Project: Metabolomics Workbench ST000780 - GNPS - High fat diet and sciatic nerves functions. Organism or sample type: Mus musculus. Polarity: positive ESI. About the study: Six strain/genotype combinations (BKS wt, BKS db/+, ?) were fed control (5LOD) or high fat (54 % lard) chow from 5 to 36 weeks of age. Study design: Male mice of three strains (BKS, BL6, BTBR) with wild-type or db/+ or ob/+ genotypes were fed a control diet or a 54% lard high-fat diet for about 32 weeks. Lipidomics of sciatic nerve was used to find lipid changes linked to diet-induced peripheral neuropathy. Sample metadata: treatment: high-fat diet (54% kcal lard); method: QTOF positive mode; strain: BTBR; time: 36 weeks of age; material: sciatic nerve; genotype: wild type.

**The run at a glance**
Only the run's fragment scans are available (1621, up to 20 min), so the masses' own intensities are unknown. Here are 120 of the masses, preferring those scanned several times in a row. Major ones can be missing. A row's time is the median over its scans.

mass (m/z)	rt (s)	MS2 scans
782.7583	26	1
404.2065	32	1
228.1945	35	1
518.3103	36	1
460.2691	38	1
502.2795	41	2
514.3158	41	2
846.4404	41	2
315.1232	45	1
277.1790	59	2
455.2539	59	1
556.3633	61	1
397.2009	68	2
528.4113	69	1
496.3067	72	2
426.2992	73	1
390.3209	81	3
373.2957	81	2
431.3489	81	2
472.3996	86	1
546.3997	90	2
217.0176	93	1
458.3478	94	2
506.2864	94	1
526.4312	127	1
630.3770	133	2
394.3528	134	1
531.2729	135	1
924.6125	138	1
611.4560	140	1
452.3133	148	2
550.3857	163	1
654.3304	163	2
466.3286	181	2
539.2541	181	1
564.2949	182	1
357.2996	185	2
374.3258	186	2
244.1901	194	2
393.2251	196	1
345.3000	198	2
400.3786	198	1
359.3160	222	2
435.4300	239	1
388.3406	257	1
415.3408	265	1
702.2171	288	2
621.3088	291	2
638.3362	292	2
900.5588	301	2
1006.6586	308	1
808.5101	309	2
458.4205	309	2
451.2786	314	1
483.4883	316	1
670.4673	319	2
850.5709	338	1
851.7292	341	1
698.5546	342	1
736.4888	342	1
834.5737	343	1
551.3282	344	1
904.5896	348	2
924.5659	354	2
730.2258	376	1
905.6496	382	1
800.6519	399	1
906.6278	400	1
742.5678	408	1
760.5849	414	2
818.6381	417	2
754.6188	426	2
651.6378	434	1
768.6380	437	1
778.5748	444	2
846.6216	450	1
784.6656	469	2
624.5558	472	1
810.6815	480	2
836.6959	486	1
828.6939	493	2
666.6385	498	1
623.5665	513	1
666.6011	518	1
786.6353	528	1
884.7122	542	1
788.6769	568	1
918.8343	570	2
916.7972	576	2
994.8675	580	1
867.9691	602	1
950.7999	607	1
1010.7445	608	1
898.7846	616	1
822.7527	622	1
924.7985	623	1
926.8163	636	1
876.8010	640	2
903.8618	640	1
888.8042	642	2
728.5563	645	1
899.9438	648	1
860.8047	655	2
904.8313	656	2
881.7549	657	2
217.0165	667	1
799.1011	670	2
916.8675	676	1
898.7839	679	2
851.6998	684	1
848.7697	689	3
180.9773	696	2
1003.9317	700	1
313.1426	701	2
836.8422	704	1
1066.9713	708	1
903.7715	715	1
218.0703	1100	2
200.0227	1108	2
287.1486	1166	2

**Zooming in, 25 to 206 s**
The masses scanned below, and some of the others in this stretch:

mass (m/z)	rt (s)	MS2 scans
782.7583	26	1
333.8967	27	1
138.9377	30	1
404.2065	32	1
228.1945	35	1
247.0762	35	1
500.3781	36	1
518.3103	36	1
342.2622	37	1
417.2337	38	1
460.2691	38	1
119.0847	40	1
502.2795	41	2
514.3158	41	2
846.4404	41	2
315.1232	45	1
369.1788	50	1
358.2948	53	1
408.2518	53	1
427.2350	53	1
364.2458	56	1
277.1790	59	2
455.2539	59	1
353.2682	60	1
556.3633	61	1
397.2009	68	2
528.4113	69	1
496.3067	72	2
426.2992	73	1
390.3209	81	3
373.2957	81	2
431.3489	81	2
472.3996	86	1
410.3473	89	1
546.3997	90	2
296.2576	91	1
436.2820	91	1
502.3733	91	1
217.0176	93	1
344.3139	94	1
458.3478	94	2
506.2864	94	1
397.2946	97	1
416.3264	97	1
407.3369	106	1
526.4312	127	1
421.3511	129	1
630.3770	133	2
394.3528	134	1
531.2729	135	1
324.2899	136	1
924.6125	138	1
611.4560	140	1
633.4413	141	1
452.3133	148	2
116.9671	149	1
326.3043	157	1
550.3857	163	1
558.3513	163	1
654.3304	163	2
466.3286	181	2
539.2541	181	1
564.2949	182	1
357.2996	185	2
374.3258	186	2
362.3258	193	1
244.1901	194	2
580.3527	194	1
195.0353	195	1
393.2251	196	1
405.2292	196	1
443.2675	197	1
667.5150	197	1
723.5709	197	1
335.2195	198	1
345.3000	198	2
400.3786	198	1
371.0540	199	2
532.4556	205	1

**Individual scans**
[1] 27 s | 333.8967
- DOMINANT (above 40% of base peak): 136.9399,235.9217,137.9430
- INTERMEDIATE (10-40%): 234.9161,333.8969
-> Reads as inorganic or metal-containing ion. Confidence 0.80.

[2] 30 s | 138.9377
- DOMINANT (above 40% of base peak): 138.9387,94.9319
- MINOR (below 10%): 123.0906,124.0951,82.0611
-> Tentative composition C4HClNaS+.

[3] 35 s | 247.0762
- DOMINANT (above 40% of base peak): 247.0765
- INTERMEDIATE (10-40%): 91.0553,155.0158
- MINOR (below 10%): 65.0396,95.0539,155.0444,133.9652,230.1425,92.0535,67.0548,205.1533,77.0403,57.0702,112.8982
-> Small ions: 91.0553 C7H7+, 67.0548 C5H7+, 65.0396 C5H5+. No formula scored well. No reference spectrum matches.

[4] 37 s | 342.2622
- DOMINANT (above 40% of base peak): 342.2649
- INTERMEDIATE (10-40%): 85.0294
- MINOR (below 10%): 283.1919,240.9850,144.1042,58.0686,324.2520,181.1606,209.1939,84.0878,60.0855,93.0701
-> Ion formula C19H36NO4+; adduct and structure open. Confidence 1.00. Likely class: Fatty Acyls.

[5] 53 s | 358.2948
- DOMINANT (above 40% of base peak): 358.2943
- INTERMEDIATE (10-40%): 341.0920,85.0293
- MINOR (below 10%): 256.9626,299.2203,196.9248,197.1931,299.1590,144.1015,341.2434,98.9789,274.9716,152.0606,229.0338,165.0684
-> Lipid: CAR 13:0 (C20H39NO4, [M+H]+). The spectrum gives chain length, not branching or attachment site.

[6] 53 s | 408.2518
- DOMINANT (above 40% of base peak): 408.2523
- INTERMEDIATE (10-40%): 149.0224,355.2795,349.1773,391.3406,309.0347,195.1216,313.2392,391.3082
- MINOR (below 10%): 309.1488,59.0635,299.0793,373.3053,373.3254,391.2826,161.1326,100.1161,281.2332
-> Precursor loses C3H9N to 349.1773. Small ions: 161.1326 C12H17+. No formula scored well. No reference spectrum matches.

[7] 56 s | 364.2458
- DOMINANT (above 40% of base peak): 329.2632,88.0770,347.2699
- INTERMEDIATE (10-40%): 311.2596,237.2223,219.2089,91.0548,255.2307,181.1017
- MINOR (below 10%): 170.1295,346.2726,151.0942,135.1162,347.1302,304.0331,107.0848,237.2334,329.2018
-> Small ions: 91.0548 C7H7+, 88.0770 C4H10NO+. No formula scored well. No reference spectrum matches.

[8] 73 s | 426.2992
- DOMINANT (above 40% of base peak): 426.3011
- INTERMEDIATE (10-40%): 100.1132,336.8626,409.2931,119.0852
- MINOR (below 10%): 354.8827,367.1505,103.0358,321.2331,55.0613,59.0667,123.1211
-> Tentative composition C27H40NO3+. This scan alone may not settle the call.

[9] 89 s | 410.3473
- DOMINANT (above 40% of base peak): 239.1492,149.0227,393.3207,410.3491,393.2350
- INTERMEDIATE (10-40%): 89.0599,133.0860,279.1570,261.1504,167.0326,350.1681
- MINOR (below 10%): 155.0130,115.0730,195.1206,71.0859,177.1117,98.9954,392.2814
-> Likely formula C21H44O6 ([M+NH4]+, ion C21H48NO6+). Confidence 0.97. Likely class: Organooxygen compounds.
Chance of each structure for C21H44O6 [M+NH4]+:
  2-[2-[2-[2-(2-undecoxyethoxy)ethoxy]ethoxy]ethoxy]ethanol, CCCCCCCCCCCOCCOCCOCCOCCOCCO 0.38
  CCCCCCC(C)CCCOCCOCCOCCOCCOCCO 0.10
  CCCCCCCC(C)CCOCCOCCOCCOCCOCCO 0.10
  CC(C)CCCCCCCCOCCOCCOCCOCCOCCO 0.04
  CCCCC(CC)CCCCOCCOCCOCCOCCOCCO 0.03
  not listed 0.35

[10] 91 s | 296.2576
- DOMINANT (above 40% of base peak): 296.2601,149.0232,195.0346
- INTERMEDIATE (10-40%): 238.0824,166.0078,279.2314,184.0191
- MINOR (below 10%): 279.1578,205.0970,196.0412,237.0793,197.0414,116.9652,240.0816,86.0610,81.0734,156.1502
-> Precursor loses NH3 to 279.2314. Tentative composition C18H34NO2+. The call may need more than this one scan. Some main peaks are unassigned, so the spectrum may be mixed.

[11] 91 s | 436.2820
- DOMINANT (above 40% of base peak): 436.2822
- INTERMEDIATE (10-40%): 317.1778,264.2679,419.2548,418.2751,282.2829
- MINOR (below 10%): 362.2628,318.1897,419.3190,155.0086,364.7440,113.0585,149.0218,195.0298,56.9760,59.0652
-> Ion formula C21H43NO6P+; adduct and structure open. Confidence 0.94.

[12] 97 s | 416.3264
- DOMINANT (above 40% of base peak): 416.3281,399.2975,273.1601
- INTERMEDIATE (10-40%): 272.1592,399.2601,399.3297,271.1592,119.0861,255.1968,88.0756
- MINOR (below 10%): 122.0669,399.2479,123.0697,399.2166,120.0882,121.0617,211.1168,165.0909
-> Small ions: 119.0861 C9H11+, 88.0756 C4H10NO+. No formula scored well. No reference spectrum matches.

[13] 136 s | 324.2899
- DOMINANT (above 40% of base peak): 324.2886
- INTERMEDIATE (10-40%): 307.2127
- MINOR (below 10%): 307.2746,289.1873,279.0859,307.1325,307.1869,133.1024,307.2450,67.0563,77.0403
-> Tentative composition C20H38NO2+.

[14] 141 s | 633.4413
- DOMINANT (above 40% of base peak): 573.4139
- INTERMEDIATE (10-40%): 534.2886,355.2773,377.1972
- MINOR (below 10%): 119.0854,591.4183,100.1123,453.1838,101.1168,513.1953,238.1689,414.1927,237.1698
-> Small ions: 119.0854 C9H11+, 100.1123 C6H14N+. No formula scored well. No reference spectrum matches.

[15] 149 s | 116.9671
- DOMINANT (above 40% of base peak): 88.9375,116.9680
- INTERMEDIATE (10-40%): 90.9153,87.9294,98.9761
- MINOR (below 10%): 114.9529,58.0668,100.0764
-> Reads as inorganic or metal-containing ion. Confidence 0.80.

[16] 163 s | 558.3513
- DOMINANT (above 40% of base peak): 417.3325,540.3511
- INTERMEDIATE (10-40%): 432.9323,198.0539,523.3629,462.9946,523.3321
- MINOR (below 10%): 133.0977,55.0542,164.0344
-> Precursor loses C2H8NO4P to 417.3325. Ion formula C29H53NO7P+; adduct and structure open. This scan alone may not settle the call.

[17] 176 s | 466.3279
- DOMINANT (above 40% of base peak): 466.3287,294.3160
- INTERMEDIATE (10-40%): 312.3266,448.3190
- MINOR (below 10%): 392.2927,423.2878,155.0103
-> Ion formula C23H49NO6P+; adduct and structure open. Confidence 1.00. Likely class: Glycerophospholipids.

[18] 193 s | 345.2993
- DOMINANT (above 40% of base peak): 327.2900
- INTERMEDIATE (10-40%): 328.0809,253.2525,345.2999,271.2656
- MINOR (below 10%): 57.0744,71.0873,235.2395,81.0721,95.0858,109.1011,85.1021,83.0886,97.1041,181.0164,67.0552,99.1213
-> Precursor loses H2O to 327.2900. Likely formula C20H40O4 ([M+H]+, ion C20H41O4+). This scan alone may not settle the call. Confidence 0.74.

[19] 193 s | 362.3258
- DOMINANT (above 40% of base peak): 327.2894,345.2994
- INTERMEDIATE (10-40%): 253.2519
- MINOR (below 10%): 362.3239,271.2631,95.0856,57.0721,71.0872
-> Precursor loses NH3 to 345.2994, H2O + NH3 to 327.2894. Probably MG 17:0, C20H40O4, as [M+NH4]+. Confidence 0.83.

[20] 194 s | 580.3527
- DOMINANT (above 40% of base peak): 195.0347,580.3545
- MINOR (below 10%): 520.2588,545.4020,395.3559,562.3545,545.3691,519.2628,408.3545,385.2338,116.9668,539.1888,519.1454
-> Ranked ion formulas (unconfirmed): C28H56NO7P2+, score 0.29. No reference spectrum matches.

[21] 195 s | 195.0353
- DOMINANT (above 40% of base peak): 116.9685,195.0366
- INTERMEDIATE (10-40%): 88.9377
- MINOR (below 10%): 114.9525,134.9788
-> Reads as inorganic or metal-containing ion. Confidence 0.80.

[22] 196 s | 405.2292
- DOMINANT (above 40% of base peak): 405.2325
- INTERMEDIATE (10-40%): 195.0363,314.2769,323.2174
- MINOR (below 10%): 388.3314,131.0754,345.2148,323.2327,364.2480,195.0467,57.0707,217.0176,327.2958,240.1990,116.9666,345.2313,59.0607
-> Small ions: 59.0607 C2H7N2+, 57.0707 C4H9+. No formula scored well. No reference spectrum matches.

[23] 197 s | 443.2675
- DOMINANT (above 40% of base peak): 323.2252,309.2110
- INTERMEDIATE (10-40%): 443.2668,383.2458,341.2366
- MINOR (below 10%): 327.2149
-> Precursor loses C2H4O2 to 383.2458. Ranked ion formulas (unconfirmed): C21H39N4O4S+, score 0.11. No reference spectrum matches.

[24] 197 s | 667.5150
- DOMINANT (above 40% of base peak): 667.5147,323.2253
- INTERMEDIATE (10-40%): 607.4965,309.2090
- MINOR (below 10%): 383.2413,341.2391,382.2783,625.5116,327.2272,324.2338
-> Precursor loses C2H4O2 to 607.4965. Ranked ion formulas (unconfirmed): C36H73N2NaO5P+, score 0.17. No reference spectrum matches.

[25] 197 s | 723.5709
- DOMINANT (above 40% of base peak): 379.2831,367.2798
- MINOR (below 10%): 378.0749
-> Ranked ion formulas (unconfirmed): C38H79N2O10+, score 0.18. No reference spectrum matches.

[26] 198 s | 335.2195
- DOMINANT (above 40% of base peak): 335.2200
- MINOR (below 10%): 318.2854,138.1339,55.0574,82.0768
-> Tentative composition C18H32NaO4+. This ion alone may not settle the call.

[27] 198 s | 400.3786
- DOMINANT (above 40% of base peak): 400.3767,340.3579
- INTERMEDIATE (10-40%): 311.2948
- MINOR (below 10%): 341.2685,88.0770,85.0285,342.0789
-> Ion formula C24H50NO3+; adduct and structure open. Confidence 0.95.

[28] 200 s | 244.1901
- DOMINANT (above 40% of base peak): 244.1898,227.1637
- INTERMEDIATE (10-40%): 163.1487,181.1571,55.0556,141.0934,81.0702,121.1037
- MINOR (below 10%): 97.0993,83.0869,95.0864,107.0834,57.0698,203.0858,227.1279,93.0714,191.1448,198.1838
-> Ion formula C13H26NO3+; adduct and structure open. Confidence 1.00.

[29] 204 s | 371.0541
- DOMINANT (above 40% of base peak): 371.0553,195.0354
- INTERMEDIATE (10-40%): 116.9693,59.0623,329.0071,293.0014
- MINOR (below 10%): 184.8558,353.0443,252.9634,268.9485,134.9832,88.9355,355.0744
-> Reads as metal adduct ion. Confidence 0.78.

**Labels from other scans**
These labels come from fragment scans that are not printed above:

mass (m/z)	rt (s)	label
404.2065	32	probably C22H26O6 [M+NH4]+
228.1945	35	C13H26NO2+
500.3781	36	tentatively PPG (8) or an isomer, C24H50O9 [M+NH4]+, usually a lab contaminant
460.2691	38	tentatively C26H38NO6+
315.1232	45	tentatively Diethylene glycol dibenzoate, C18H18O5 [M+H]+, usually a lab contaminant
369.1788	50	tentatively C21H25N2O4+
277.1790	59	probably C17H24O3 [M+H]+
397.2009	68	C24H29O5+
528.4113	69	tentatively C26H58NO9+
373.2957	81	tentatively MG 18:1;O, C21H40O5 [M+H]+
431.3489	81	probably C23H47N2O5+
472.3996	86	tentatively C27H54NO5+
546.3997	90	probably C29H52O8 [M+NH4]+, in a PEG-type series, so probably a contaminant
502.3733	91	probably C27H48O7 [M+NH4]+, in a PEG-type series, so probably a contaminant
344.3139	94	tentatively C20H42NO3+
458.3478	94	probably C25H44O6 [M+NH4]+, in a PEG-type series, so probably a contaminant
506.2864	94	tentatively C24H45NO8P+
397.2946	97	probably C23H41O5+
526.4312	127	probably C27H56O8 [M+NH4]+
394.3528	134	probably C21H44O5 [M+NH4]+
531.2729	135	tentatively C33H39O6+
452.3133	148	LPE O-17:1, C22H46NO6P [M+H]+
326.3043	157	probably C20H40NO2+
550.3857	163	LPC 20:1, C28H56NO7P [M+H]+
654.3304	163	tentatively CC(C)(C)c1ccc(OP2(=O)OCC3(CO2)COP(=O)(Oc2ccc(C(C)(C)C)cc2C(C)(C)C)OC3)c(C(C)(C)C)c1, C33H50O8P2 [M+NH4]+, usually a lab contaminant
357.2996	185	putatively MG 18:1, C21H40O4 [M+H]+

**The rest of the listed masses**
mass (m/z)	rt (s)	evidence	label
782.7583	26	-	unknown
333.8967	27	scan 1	probably an inorganic or metal-containing ion
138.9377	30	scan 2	tentatively C4HClNaS+
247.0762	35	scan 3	unknown
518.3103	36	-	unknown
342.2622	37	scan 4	C19H36NO4+
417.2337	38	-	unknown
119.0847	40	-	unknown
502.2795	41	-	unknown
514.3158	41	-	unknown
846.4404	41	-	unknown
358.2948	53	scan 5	CAR 13:0, C20H39NO4 [M+H]+
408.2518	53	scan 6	unknown
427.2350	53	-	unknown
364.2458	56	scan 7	unknown
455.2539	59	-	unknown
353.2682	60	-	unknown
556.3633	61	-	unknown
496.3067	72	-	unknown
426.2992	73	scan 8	tentatively C27H40NO3+
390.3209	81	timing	probably [M+NH4]+ of the molecule that gives 373.2957 (tentatively MG 18:1;O)
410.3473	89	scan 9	probably C21H44O6 [M+NH4]+
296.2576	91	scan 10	tentatively C18H34NO2+ (the spectrum may be mixed)
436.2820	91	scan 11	C21H43NO6P+
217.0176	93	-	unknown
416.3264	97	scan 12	unknown
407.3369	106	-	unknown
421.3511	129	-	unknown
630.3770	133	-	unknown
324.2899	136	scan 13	tentatively C20H38NO2+
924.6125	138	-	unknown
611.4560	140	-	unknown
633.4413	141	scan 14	unknown
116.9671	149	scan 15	probably an inorganic or metal-containing ion
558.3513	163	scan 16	probably C29H53NO7P+
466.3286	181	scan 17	C23H49NO6P+
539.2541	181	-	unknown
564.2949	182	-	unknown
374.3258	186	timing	probably [M+NH4]+ of the molecule that gives 357.2996 (putatively MG 18:1)
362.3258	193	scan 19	likely MG 17:0, C20H40O4 [M+NH4]+
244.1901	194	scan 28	C13H26NO3+
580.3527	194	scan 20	unknown
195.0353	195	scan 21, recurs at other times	probably an inorganic or metal-containing ion (perhaps background, or a peak's tail)
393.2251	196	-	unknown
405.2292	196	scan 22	unknown
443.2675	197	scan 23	unknown
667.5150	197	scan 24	unknown
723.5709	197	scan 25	unknown
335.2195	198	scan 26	tentatively C18H32NaO4+
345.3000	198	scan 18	probably C20H40O4 [M+H]+
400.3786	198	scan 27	C24H50NO3+
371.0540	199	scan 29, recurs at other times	probably a metal adduct ion (perhaps background, or a peak's tail)
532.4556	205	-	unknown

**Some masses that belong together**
- At 81 s, 2 masses probably come from one molecule, tentatively MG 18:1;O (C21H40O5): 373.2957 [M+H]+ and 390.3209 [M+NH4]+.
- At 185 s, 2 masses probably come from one molecule, putatively MG 18:1 (C21H40O4): 357.2996 [M+H]+ and 374.3258 [M+NH4]+.